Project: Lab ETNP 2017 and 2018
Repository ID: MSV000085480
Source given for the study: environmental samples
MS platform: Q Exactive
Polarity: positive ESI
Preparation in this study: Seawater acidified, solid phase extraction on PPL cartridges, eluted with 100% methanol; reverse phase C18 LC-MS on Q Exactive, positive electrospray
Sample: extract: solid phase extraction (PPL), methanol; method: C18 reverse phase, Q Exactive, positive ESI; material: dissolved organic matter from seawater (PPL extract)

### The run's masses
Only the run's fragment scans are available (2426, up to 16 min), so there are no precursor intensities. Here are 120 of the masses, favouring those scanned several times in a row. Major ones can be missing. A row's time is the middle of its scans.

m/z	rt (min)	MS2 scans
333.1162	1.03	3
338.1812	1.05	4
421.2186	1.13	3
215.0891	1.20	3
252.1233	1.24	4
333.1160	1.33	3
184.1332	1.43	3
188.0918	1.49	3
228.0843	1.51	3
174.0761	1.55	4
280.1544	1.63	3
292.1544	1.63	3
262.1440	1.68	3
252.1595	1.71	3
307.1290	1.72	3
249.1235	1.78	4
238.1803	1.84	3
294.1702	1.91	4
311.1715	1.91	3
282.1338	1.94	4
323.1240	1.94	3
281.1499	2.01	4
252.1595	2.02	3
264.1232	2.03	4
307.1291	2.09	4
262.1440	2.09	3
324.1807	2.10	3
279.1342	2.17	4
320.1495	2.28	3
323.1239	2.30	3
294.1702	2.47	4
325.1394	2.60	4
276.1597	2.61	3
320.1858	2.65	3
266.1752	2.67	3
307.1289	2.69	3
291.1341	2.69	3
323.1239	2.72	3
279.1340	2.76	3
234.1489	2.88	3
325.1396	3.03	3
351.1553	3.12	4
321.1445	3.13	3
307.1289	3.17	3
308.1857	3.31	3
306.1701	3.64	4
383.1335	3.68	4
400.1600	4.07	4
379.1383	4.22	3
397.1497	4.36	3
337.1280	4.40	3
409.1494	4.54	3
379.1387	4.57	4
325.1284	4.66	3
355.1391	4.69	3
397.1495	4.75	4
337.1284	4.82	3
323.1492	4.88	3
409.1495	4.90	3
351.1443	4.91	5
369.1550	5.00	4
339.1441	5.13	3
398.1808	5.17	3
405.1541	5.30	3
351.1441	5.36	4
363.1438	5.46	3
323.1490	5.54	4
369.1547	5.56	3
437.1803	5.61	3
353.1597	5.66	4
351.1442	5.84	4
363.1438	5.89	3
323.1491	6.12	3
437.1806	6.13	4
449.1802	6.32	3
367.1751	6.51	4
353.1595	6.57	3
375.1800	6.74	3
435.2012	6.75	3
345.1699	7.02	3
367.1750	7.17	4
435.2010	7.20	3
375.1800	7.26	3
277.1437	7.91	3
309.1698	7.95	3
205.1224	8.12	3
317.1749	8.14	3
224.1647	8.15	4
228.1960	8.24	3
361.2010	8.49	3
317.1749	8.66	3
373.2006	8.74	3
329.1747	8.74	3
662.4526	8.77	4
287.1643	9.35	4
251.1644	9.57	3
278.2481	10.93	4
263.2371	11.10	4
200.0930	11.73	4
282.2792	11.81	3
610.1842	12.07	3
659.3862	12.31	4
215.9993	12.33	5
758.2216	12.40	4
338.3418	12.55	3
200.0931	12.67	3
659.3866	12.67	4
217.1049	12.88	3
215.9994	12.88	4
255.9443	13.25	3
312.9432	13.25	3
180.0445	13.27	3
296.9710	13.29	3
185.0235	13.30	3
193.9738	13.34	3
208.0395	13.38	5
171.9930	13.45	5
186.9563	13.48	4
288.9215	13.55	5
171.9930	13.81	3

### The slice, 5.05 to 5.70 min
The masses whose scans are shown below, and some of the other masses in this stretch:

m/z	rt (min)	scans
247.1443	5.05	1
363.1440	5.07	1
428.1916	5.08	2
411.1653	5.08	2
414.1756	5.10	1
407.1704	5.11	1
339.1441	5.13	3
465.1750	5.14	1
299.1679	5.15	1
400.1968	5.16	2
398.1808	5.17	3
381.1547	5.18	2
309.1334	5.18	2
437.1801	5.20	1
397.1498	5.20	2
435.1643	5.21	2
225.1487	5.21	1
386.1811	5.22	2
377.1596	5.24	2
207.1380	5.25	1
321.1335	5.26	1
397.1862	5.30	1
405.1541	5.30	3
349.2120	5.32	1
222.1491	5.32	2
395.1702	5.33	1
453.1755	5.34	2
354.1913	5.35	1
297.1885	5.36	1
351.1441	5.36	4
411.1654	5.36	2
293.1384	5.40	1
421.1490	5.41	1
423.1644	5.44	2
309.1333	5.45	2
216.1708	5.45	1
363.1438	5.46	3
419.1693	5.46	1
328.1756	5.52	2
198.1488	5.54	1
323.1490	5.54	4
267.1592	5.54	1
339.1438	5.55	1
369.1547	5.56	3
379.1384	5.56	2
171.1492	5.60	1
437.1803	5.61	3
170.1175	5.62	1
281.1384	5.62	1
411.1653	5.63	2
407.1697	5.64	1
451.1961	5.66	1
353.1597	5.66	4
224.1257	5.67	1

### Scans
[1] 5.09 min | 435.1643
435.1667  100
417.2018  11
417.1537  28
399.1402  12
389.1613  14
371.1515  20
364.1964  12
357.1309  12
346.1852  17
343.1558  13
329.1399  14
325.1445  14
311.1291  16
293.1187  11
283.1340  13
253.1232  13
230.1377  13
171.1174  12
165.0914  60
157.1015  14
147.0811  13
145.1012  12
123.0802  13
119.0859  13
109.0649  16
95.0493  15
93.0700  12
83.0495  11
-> Ion formula probably C22H27O9+.
Fragment ions:
m/z 83.0495 C5H7O+
m/z 93.0700 C7H9+
m/z 95.0493 C6H7O+
m/z 109.0649 C7H9O+
m/z 119.0859 C9H11+
m/z 123.0802 C8H11O+
m/z 147.0811 C10H11O+
m/z 157.1015 C12H13+
m/z 165.0914 C10H13O2+
m/z 171.1174 C13H15+
m/z 253.1232 C17H17O2+
m/z 283.1340 C18H19O3+
m/z 311.1291 C19H19O4+
m/z 325.1445 C20H21O4+
m/z 417.1537 C22H25O8+ loss of H2O
m/z 435.1667 C22H27O9+ (precursor)

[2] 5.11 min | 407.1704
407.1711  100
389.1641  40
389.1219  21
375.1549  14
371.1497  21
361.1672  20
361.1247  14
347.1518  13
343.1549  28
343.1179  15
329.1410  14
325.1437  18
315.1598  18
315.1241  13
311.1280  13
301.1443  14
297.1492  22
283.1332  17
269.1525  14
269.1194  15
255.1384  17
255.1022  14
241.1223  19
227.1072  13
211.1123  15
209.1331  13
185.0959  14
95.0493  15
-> Likely formula C21H26O8 ([M+H]+, ion C21H27O8+).
Fragment ions:
m/z 95.0493 C6H7O+
m/z 185.0959 C13H13O+
m/z 209.1331 C16H17+
m/z 211.1123 C15H15O+
m/z 227.1072 C15H15O2+
m/z 241.1223 C16H17O2+
m/z 255.1022 C16H15O3+
m/z 255.1384 C17H19O2+
m/z 283.1332 C18H19O3+
m/z 297.1492 C19H21O3+
m/z 301.1443 C18H21O4+
m/z 311.1280 C19H19O4+
m/z 315.1598 C19H23O4+ loss of C2H4O4
m/z 325.1437 C20H21O4+
m/z 343.1179 C19H19O6+
m/z 343.1549 C20H23O5+ loss of CH2O2 + H2O
m/z 371.1497 C21H23O6+ loss of 2 H2O
m/z 407.1711 C21H27O8+ (precursor)

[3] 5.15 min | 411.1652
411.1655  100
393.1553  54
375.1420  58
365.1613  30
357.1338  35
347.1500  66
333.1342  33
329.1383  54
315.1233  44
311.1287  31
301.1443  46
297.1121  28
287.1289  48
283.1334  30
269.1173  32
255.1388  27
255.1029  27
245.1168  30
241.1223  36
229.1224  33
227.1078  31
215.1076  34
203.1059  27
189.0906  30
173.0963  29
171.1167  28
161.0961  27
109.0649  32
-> Likely Bruceine D, CC1=CC(=O)C(O)C2(C)C1CC1OC(=O)C(O)C3(O)C4(C)OCC13C2C(O)C4O or a close isomer (C20H26O9, [M+H]+).
Fragment ions:
m/z 109.0649 C7H9O+
m/z 161.0961 C11H13O+
m/z 171.1167 C13H15+
m/z 173.0963 C12H13O+
m/z 189.0906 C12H13O2+
m/z 203.1059 C13H15O2+
m/z 215.1076 C14H15O2+
m/z 227.1078 C15H15O2+
m/z 229.1224 C15H17O2+
m/z 241.1223 C16H17O2+
m/z 245.1168 C15H17O3+
m/z 255.1388 C17H19O2+
m/z 269.1173 C17H17O3+
m/z 283.1334 C18H19O3+
m/z 287.1289 C17H19O4+
m/z 297.1121 C18H17O4+
m/z 301.1443 C18H21O4+
m/z 311.1287 C19H19O4+
m/z 315.1233 C18H19O5+
m/z 329.1383 C19H21O5+
m/z 333.1342 C18H21O6+ loss of C2H6O3
m/z 347.1500 C19H23O6+ loss of CH2O2 + H2O
m/z 357.1338 C20H21O6+ loss of 3 H2O
m/z 393.1553 C20H25O8+ loss of H2O
m/z 411.1655 C20H27O9+ (precursor)

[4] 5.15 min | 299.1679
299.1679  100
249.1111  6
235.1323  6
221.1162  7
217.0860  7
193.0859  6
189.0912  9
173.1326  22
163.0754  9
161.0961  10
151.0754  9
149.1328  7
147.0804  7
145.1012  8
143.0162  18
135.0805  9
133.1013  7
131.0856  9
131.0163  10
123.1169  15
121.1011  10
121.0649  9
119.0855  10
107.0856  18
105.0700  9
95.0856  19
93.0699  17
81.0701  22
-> Ion formula probably C16H27O3S+. A better scan would help confirm this.
Fragment ions:
m/z 81.0701 C6H9+
m/z 93.0699 C7H9+
m/z 95.0856 C7H11+
m/z 105.0700 C8H9+
m/z 107.0856 C8H11+
m/z 119.0855 C9H11+
m/z 121.0649 C8H9O+
m/z 121.1011 C9H13+
m/z 123.1169 C9H15+
m/z 131.0163 C5H7O2S+
m/z 131.0856 C10H11+
m/z 133.1013 C10H13+
m/z 135.0805 C9H11O+
m/z 143.0162 C6H7O2S+
m/z 147.0804 C10H11O+
m/z 149.1328 C11H17+
m/z 151.0754 C9H11O2+
m/z 161.0961 C11H13O+
m/z 163.0754 C10H11O2+
m/z 173.1326 C13H17+
m/z 193.0859 C11H13O3+
m/z 235.1323 C14H19O3+
m/z 299.1679 C16H27O3S+ (precursor)

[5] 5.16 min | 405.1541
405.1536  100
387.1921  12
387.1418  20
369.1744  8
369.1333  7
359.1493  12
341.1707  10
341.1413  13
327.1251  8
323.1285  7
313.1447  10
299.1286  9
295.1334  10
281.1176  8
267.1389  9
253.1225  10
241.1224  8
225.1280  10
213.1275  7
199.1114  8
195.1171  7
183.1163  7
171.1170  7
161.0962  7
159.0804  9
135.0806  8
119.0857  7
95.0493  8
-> Probably not a sample metabolite as such: calcium adduct ion, CaC15H29N2O8+.

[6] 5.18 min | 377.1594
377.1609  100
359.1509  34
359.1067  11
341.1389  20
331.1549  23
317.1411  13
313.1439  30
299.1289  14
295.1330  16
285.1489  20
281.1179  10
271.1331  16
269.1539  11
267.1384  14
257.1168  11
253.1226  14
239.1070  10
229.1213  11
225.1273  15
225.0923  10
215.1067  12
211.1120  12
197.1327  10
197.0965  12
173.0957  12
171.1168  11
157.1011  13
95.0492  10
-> Likely formula C20H24O7 ([M+H]+, ion C20H25O7+).
Fragment ions:
m/z 95.0492 C6H7O+
m/z 157.1011 C12H13+
m/z 171.1168 C13H15+
m/z 173.0957 C12H13O+
m/z 197.0965 C14H13O+
m/z 197.1327 C15H17+
m/z 211.1120 C15H15O+
m/z 215.1067 C14H15O2+
m/z 225.1273 C16H17O+
m/z 239.1070 C16H15O2+
m/z 253.1226 C17H17O2+
m/z 257.1168 C16H17O3+
m/z 267.1384 C18H19O2+
m/z 269.1539 C18H21O2+
m/z 271.1331 C17H19O3+
m/z 281.1179 C18H17O3+
m/z 285.1489 C18H21O3+ loss of C2H4O4
m/z 295.1330 C19H19O3+
m/z 299.1289 C18H19O4+ loss of C2H6O3
m/z 313.1439 C19H21O4+ loss of CH2O2 + H2O
m/z 331.1549 C19H23O5+ loss of CH2O2
m/z 341.1389 C20H21O5+ loss of 2 H2O
m/z 377.1609 C20H25O7+ (precursor)
Candidates for C20H24O7 [M+H]+, with the chance of each:
Ailanthone, C=C1C(O)C2(O)OCC34C(CC5C(C)=CC(=O)C(O)C5(C)C23)OC(=O)CC14, p=0.06
CC1C(=O)OC2CC34C5CC(C(C)(C)C)C36CC(=O)OC6OC4(C(=O)O5)C21, p=0.05
Shinjudilactone, CC1=CC(=O)C(O)C2(C)C1CC1OC(=O)CC3C(C)C4(O)C(=O)OCC13C42, p=0.05
something else, p=0.84

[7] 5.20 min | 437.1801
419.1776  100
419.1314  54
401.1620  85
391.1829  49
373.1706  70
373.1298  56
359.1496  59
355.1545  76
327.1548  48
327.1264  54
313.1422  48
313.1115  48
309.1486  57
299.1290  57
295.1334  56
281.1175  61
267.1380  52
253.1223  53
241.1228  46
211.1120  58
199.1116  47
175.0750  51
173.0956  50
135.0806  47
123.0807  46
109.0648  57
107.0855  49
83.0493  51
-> Likely formula C22H28O9 ([M+H]+, ion C22H29O9+).
Fragment ions:
m/z 83.0493 C5H7O+
m/z 107.0855 C8H11+
m/z 109.0648 C7H9O+
m/z 123.0807 C8H11O+
m/z 135.0806 C9H11O+
m/z 173.0956 C12H13O+
m/z 175.0750 C11H11O2+
m/z 199.1116 C14H15O+
m/z 211.1120 C15H15O+
m/z 241.1228 C16H17O2+
m/z 253.1223 C17H17O2+
m/z 267.1380 C18H19O2+
m/z 295.1334 C19H19O3+
m/z 299.1290 C18H19O4+
m/z 309.1486 C20H21O3+
m/z 355.1545 C21H23O5+
m/z 359.1496 C20H23O6+ loss of C2H6O3
m/z 373.1298 C20H21O7+

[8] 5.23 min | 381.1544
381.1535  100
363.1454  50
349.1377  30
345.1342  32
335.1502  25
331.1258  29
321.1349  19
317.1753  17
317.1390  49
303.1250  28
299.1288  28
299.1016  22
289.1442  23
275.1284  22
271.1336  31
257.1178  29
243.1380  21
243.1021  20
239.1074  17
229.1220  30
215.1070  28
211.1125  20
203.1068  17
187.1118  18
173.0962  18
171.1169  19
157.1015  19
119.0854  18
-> Likely formula C19H24O8 ([M+H]+, ion C19H25O8+).
Fragment ions:
m/z 119.0854 C9H11+
m/z 157.1015 C12H13+
m/z 171.1169 C13H15+
m/z 173.0962 C12H13O+
m/z 187.1118 C13H15O+
m/z 203.1068 C13H15O2+
m/z 211.1125 C15H15O+
m/z 215.1070 C14H15O2+
m/z 229.1220 C15H17O2+
m/z 239.1074 C16H15O2+
m/z 243.1021 C15H15O3+
m/z 243.1380 C16H19O2+
m/z 257.1178 C16H17O3+
m/z 271.1336 C17H19O3+
m/z 275.1284 C16H19O4+
m/z 289.1442 C17H21O4+ loss of C2H4O4
m/z 299.1288 C18H19O4+
m/z 317.1390 C18H21O5+ loss of CH2O2 + H2O
m/z 335.1502 C18H23O6+ loss of CH2O2
m/z 345.1342 C19H21O6+ loss of 2 H2O
m/z 381.1535 C19H25O8+ (precursor)

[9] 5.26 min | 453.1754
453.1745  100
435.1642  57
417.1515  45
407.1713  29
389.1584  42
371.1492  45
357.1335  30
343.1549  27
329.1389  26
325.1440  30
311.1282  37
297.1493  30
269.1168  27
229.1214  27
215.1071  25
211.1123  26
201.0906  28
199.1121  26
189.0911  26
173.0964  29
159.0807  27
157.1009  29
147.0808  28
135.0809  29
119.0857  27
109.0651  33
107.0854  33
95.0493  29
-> Likely formula C22H28O10 ([M+H]+, ion C22H29O10+).
Fragment ions:
m/z 95.0493 C6H7O+
m/z 107.0854 C8H11+
m/z 109.0651 C7H9O+
m/z 119.0857 C9H11+
m/z 135.0809 C9H11O+
m/z 147.0808 C10H11O+
m/z 157.1009 C12H13+
m/z 159.0807 C11H11O+
m/z 173.0964 C12H13O+
m/z 189.0911 C12H13O2+
m/z 199.1121 C14H15O+
m/z 201.0906 C13H13O2+
m/z 211.1123 C15H15O+
m/z 215.1071 C14H15O2+
m/z 269.1168 C17H17O3+
m/z 297.1493 C19H21O3+
m/z 311.1282 C19H19O4+
m/z 325.1440 C20H21O4+
m/z 329.1389 C19H21O5+
m/z 343.1549 C20H23O5+
m/z 357.1335 C20H21O6+
m/z 371.1492 C21H23O6+
m/z 407.1713 C21H27O8+ loss of CH2O2
m/z 435.1642 C22H27O9+ loss of H2O
m/z 453.1745 C22H29O10+ (precursor)

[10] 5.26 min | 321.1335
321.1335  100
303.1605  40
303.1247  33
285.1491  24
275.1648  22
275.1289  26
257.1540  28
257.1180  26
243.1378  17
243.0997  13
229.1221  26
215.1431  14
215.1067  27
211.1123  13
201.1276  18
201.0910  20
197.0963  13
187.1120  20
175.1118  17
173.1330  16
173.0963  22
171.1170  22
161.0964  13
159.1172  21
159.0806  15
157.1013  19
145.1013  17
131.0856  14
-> Likely formula C17H20O6 ([M+H]+, ion C17H21O6+).
Fragment ions:
m/z 131.0856 C10H11+
m/z 157.1013 C12H13+
m/z 159.0806 C11H11O+
m/z 159.1172 C12H15+
m/z 161.0964 C11H13O+
m/z 171.1170 C13H15+
m/z 173.0963 C12H13O+
m/z 173.1330 C13H17+
m/z 175.1118 C12H15O+
m/z 187.1120 C13H15O+
m/z 197.0963 C14H13O+
m/z 201.0910 C13H13O2+
m/z 201.1276 C14H17O+
m/z 211.1123 C15H15O+
m/z 215.1067 C14H15O2+
m/z 215.1431 C15H19O+
m/z 229.1221 C15H17O2+ loss of C2H4O4
m/z 243.1378 C16H19O2+ loss of CH2O4
m/z 257.1180 C16H17O3+ loss of CH2O2 + H2O
m/z 275.1289 C16H19O4+ loss of CH2O2
m/z 321.1335 C17H21O6+ (precursor)

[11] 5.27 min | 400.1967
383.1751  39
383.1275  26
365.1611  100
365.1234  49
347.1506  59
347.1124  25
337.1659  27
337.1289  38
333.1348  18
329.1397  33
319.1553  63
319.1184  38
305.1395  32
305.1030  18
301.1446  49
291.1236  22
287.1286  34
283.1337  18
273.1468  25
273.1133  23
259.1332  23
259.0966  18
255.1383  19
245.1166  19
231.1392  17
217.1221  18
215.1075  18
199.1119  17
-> Likely formula C19H26O8 ([M+NH4]+, ion C19H30NO8+).
Fragment ions:
m/z 199.1119 C14H15O+
m/z 215.1075 C14H15O2+
m/z 217.1221 C14H17O2+
m/z 255.1383 C17H19O2+
m/z 259.1332 C16H19O3+
m/z 273.1133 C16H17O4+
m/z 283.1337 C18H19O3+
m/z 287.1286 C17H19O4+
m/z 291.1236 C16H19O5+
m/z 301.1446 C18H21O4+
m/z 305.1030 C16H17O6+
m/z 305.1395 C17H21O5+
m/z 319.1184 C17H19O6+
m/z 319.1553 C18H23O5+
m/z 329.1397 C19H21O5+
m/z 337.1289 C17H21O7+
m/z 337.1659 C18H25O6+ loss of CH5NO2

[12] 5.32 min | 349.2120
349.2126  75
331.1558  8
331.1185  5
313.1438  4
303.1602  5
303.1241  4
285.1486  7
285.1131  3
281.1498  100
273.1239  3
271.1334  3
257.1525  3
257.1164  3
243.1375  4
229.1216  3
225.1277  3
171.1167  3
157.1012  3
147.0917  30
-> Ion formula probably C19H29N2O4+.
Fragment ions:
m/z 147.0917 C9H11N2+
m/z 281.1498 C14H21N2O4+ loss of C5H8
m/z 285.1486 C18H21O3+
m/z 303.1602 C18H23O4+ loss of CH6N2
m/z 349.2126 C19H29N2O4+ (precursor)

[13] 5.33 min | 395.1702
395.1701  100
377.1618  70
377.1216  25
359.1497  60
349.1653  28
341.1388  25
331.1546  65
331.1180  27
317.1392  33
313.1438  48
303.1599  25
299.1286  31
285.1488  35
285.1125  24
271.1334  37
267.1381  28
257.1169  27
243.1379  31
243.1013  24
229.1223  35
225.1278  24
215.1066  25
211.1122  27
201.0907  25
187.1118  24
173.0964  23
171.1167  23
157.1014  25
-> Likely formula C20H26O8 ([M+H]+, ion C20H27O8+).
Fragment ions:
m/z 157.1014 C12H13+
m/z 171.1167 C13H15+
m/z 173.0964 C12H13O+
m/z 187.1118 C13H15O+
m/z 201.0907 C13H13O2+
m/z 211.1122 C15H15O+
m/z 215.1066 C14H15O2+
m/z 225.1278 C16H17O+
m/z 229.1223 C15H17O2+
m/z 243.1013 C15H15O3+
m/z 243.1379 C16H19O2+
m/z 257.1169 C16H17O3+
m/z 267.1381 C18H19O2+
m/z 271.1334 C17H19O3+
m/z 285.1125 C17H17O4+
m/z 285.1488 C18H21O3+
m/z 299.1286 C18H19O4+
m/z 303.1599 C18H23O4+ loss of C2H4O4
m/z 313.1438 C19H21O4+
m/z 317.1392 C18H21O5+ loss of C2H6O3
m/z 331.1180 C18H19O6+
m/z 331.1546 C19H23O5+ loss of CH2O2 + H2O
m/z 341.1388 C20H21O5+ loss of 3 H2O
m/z 349.1653 C19H25O6+ loss of CH2O2
m/z 359.1497 C20H23O6+ loss of 2 H2O
m/z 395.1701 C20H27O8+ (precursor)

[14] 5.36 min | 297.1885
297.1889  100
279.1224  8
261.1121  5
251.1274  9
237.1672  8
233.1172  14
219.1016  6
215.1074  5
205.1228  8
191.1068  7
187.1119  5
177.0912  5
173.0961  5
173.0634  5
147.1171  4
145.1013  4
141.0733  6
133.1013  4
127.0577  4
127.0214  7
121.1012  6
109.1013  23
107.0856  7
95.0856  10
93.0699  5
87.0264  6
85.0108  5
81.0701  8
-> Neutral losses: C2H4O2 to 237.1672. Low-mass fragments fit 147.1171 C11H15+, 133.1013 C10H13+, 121.1012 C9H13+, 109.1013 C8H13+, 107.0856 C8H11+, 95.0856 C7H11+, 93.0699 C7H9+, 81.0701 C6H9+. No formula scored well. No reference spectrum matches.

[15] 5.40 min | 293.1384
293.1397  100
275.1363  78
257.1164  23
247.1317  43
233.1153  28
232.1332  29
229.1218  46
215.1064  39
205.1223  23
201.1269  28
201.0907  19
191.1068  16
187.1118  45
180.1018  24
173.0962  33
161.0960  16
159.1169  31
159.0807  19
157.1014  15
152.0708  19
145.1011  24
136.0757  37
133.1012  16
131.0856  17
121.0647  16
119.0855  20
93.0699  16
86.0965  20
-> Neutral losses: 2 H2O to 257.1164, CH2O2 + H2O to 229.1218, C5H8O4 to 161.0960, C6H10O5 to 131.0856. Low-mass fragments fit 159.1169 C12H15+, 157.1014 C12H13+, 136.0757 C8H10NO+, 133.1012 C10H13+, 131.0856 C10H11+, 121.0647 C8H9O+, 119.0855 C9H11+, 93.0699 C7H9+, 86.0965 C5H12N+. Often a marker: 136.0757 (tyrosine immonium), 86.0965 (leucine or isoleucine immonium); isomers are possible. No formula scored well. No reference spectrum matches.

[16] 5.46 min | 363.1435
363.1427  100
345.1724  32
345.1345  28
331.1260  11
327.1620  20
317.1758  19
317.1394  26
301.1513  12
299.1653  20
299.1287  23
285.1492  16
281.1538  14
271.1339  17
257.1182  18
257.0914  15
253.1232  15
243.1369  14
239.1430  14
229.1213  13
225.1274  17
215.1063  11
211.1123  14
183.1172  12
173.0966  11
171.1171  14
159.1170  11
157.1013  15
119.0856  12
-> Likely formula C19H22O7 ([M+H]+, ion C19H23O7+).
Fragment ions:
m/z 119.0856 C9H11+
m/z 157.1013 C12H13+
m/z 159.1170 C12H15+
m/z 171.1171 C13H15+
m/z 173.0966 C12H13O+
m/z 183.1172 C14H15+
m/z 211.1123 C15H15O+
m/z 215.1063 C14H15O2+
m/z 225.1274 C16H17O+
m/z 239.1430 C17H19O+
m/z 253.1232 C17H17O2+
m/z 257.1182 C16H17O3+
m/z 271.1339 C17H19O3+ loss of C2H4O4
m/z 285.1492 C18H21O3+ loss of CH2O4
m/z 299.1287 C18H19O4+ loss of CH2O2 + H2O
m/z 317.1394 C18H21O5+ loss of CH2O2
m/z 345.1345 C19H21O6+ loss of H2O
m/z 363.1427 C19H23O7+ (precursor)
Candidates for C19H22O7 [M+H]+, with the chance of each:
Nagilactone C, CC(C)c1oc(=O)cc2c1C(O)C1OC(=O)C3(C)C(O)C4OC4C2(C)C13, p=0.20
something else, p=0.80

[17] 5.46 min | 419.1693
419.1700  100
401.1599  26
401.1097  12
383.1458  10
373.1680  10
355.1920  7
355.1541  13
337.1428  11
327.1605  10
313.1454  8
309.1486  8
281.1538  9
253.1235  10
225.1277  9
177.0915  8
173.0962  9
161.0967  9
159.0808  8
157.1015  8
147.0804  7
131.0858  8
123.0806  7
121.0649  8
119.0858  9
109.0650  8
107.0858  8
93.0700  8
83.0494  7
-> Ion formula C22H27O8+; adduct and structure open. A better scan would help confirm this.
Fragment ions:
m/z 83.0494 C5H7O+
m/z 93.0700 C7H9+
m/z 107.0858 C8H11+
m/z 109.0650 C7H9O+
m/z 119.0858 C9H11+
m/z 121.0649 C8H9O+
m/z 123.0806 C8H11O+
m/z 131.0858 C10H11+
m/z 147.0804 C10H11O+
m/z 157.1015 C12H13+
m/z 159.0808 C11H11O+
m/z 161.0967 C11H13O+
m/z 173.0962 C12H13O+
m/z 177.0915 C11H13O2+
m/z 225.1277 C16H17O+
m/z 253.1235 C17H17O2+
m/z 281.1538 C19H21O2+
m/z 309.1486 C20H21O3+
m/z 327.1605 C20H23O4+ loss of C2H4O4
m/z 337.1428 C21H21O4+
m/z 355.1541 C21H23O5+ loss of CH2O2 + H2O
m/z 401.1599 C22H25O7+ loss of H2O
m/z 419.1700 C22H27O8+ (precursor)

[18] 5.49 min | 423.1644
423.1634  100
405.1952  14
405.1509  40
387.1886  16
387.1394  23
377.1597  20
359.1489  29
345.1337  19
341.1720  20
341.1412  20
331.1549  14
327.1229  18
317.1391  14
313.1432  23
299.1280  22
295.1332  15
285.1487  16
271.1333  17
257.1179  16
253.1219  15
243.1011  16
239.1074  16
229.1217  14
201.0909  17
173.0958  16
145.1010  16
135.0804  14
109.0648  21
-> Likely formula C21H26O9 ([M+H]+, ion C21H27O9+).
Fragment ions:
m/z 109.0648 C7H9O+
m/z 135.0804 C9H11O+
m/z 173.0958 C12H13O+
m/z 201.0909 C13H13O2+
m/z 229.1217 C15H17O2+
m/z 239.1074 C16H15O2+
m/z 243.1011 C15H15O3+
m/z 253.1219 C17H17O2+
m/z 257.1179 C16H17O3+
m/z 271.1333 C17H19O3+
m/z 285.1487 C18H21O3+
m/z 295.1332 C19H19O3+
m/z 299.1280 C18H19O4+
m/z 313.1432 C19H21O4+
m/z 317.1391 C18H21O5+
m/z 327.1229 C19H19O5+
m/z 331.1549 C19H23O5+ loss of C2H4O4
m/z 345.1337 C19H21O6+ loss of C2H6O3
m/z 359.1489 C20H23O6+ loss of CH2O2 + H2O
m/z 377.1597 C20H25O7+ loss of CH2O2
m/z 423.1634 C21H27O9+ (precursor)

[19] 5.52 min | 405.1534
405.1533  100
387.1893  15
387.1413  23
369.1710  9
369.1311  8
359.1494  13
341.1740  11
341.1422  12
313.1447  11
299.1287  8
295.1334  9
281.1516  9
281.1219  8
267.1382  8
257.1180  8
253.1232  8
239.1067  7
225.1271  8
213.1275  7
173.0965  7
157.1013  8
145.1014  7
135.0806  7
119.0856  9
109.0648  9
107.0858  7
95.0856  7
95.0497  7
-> Probably not a sample metabolite as such: calcium adduct ion, CaC15H29N2O8+.

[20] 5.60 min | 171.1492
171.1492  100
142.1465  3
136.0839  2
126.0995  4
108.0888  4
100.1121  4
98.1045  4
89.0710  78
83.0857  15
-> Likely formula C9H18N2O ([M+H]+, ion C9H19N2O+).
Fragment ions:
m/z 83.0857 C6H11+ loss of C3H8N2O
m/z 89.0710 C3H9N2O+ loss of C6H10
m/z 100.1121 C6H14N+ loss of C3H5NO
m/z 171.1492 C9H19N2O+ (precursor)
Candidates for C9H18N2O [M+H]+, with the chance of each:
2-amino-N-cyclohexylpropanamide, CC(N)C(=O)NC1CCCCC1, p=0.08
2-(methylamino)-N-(1-methylcyclopentyl)acetamide, CNCC(=O)NC1(C)CCCC1, p=0.04
1-Cyclohexyl-3-ethylurea, CCNC(=O)NC1CCCCC1, p=0.04
something else, p=0.84

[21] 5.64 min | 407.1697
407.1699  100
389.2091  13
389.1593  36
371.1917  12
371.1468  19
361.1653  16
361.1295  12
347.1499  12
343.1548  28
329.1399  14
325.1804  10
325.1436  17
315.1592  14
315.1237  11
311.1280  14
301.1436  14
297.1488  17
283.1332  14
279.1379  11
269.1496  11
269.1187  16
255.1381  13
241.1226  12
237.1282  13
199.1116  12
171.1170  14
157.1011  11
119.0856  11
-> Likely formula C21H26O8 ([M+H]+, ion C21H27O8+). Class: Prenol lipids.
Fragment ions:
m/z 119.0856 C9H11+
m/z 157.1011 C12H13+
m/z 171.1170 C13H15+
m/z 199.1116 C14H15O+
m/z 237.1282 C17H17O+
m/z 241.1226 C16H17O2+
m/z 255.1381 C17H19O2+
m/z 279.1379 C19H19O2+
m/z 283.1332 C18H19O3+
m/z 297.1488 C19H21O3+
m/z 301.1436 C18H21O4+
m/z 311.1280 C19H19O4+
m/z 315.1237 C18H19O5+ loss of C3H8O3
m/z 315.1592 C19H23O4+ loss of C2H4O4
m/z 325.1436 C20H21O4+
m/z 343.1548 C20H23O5+ loss of CH2O2 + H2O
m/z 347.1499 C19H23O6+ loss of C2H4O2
m/z 361.1295 C19H21O7+ loss of C2H6O
m/z 361.1653 C20H25O6+ loss of CH2O2
m/z 389.1593 C21H25O7+ loss of H2O
m/z 407.1699 C21H27O8+ (precursor)

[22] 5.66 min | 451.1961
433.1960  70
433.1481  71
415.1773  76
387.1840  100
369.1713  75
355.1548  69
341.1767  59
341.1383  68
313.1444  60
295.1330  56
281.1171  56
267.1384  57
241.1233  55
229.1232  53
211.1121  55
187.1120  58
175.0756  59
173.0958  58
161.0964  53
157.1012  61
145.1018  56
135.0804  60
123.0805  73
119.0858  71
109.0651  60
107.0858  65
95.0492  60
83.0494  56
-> Likely formula C23H30O9 ([M+H]+, ion C23H31O9+).
Fragment ions:
m/z 83.0494 C5H7O+
m/z 95.0492 C6H7O+
m/z 107.0858 C8H11+
m/z 109.0651 C7H9O+
m/z 119.0858 C9H11+
m/z 123.0805 C8H11O+
m/z 135.0804 C9H11O+
m/z 157.1012 C12H13+
m/z 161.0964 C11H13O+
m/z 173.0958 C12H13O+
m/z 175.0756 C11H11O2+
m/z 187.1120 C13H15O+
m/z 211.1121 C15H15O+
m/z 229.1232 C15H17O2+
m/z 241.1233 C16H17O2+
m/z 267.1384 C18H19O2+
m/z 313.1444 C19H21O4+
m/z 341.1383 C20H21O5+
m/z 355.1548 C21H23O5+

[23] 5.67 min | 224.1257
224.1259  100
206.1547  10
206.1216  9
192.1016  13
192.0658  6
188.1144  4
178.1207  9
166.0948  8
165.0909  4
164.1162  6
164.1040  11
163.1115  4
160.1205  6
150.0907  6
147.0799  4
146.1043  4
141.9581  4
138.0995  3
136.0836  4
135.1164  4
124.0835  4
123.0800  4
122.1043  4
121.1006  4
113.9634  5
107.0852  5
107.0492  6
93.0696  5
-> Ion formula C10H19NNaO3+; adduct and structure open. Another ion of the same compound would help confirm this.

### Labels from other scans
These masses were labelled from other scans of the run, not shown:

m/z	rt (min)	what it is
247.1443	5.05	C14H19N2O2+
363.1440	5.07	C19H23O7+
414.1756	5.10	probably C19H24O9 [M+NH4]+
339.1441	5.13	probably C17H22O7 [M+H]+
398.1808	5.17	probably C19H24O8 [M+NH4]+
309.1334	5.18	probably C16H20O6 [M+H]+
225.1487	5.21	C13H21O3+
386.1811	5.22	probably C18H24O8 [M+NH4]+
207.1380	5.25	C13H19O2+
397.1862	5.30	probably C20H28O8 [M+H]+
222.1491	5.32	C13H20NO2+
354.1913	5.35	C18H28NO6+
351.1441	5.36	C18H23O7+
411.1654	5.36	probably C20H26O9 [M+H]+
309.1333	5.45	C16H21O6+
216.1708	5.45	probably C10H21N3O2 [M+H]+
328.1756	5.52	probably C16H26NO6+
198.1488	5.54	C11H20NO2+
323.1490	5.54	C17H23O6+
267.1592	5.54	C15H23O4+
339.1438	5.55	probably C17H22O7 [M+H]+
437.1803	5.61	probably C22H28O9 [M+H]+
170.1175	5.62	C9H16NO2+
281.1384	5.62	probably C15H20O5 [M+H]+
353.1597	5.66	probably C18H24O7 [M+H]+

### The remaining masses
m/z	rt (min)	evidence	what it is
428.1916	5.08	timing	probably [M+NH4]+ of the molecule that gives 411.1653 (likely Bruceine D or an isomer)
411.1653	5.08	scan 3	likely Bruceine D or an isomer, C20H26O9 [M+H]+
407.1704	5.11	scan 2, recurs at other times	probably C21H26O8 [M+H]+ (perhaps background, or a peak's tail)
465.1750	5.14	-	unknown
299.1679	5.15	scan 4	tentatively C16H27O3S+
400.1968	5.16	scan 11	probably C19H26O8 [M+NH4]+
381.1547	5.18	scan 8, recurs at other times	probably C19H24O8 [M+H]+ (perhaps background, or a peak's tail)
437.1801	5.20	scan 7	probably C22H28O9 [M+H]+
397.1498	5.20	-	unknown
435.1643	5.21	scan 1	tentatively C22H27O9+
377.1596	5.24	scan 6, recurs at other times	probably C20H24O7 [M+H]+ (perhaps background, or a peak's tail)
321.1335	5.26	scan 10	probably C17H20O6 [M+H]+
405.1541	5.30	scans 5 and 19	probably a calcium adduct ion
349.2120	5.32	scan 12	tentatively C19H29N2O4+
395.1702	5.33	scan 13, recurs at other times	probably C20H26O8 [M+H]+ (perhaps background, or a peak's tail)
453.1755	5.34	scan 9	probably C22H28O10 [M+H]+
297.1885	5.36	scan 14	unknown
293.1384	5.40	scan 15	unknown
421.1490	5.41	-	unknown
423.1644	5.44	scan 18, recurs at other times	probably C21H26O9 [M+H]+ (perhaps background, or a peak's tail)
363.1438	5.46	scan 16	probably C19H22O7 [M+H]+
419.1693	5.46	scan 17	probably C22H27O8+
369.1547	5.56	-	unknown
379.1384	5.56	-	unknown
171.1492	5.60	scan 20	probably C9H18N2O [M+H]+
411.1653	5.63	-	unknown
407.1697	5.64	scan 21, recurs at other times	probably C21H26O8 [M+H]+ (perhaps background, or a peak's tail)
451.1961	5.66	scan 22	probably C23H30O9 [M+H]+
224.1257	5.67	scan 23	probably C10H19NNaO3+

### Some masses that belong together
- At 5.08 min, 2 masses probably come from one molecule, likely Bruceine D or an isomer (C20H26O9): 411.1653 [M+H]+ and 428.1916 [M+NH4]+.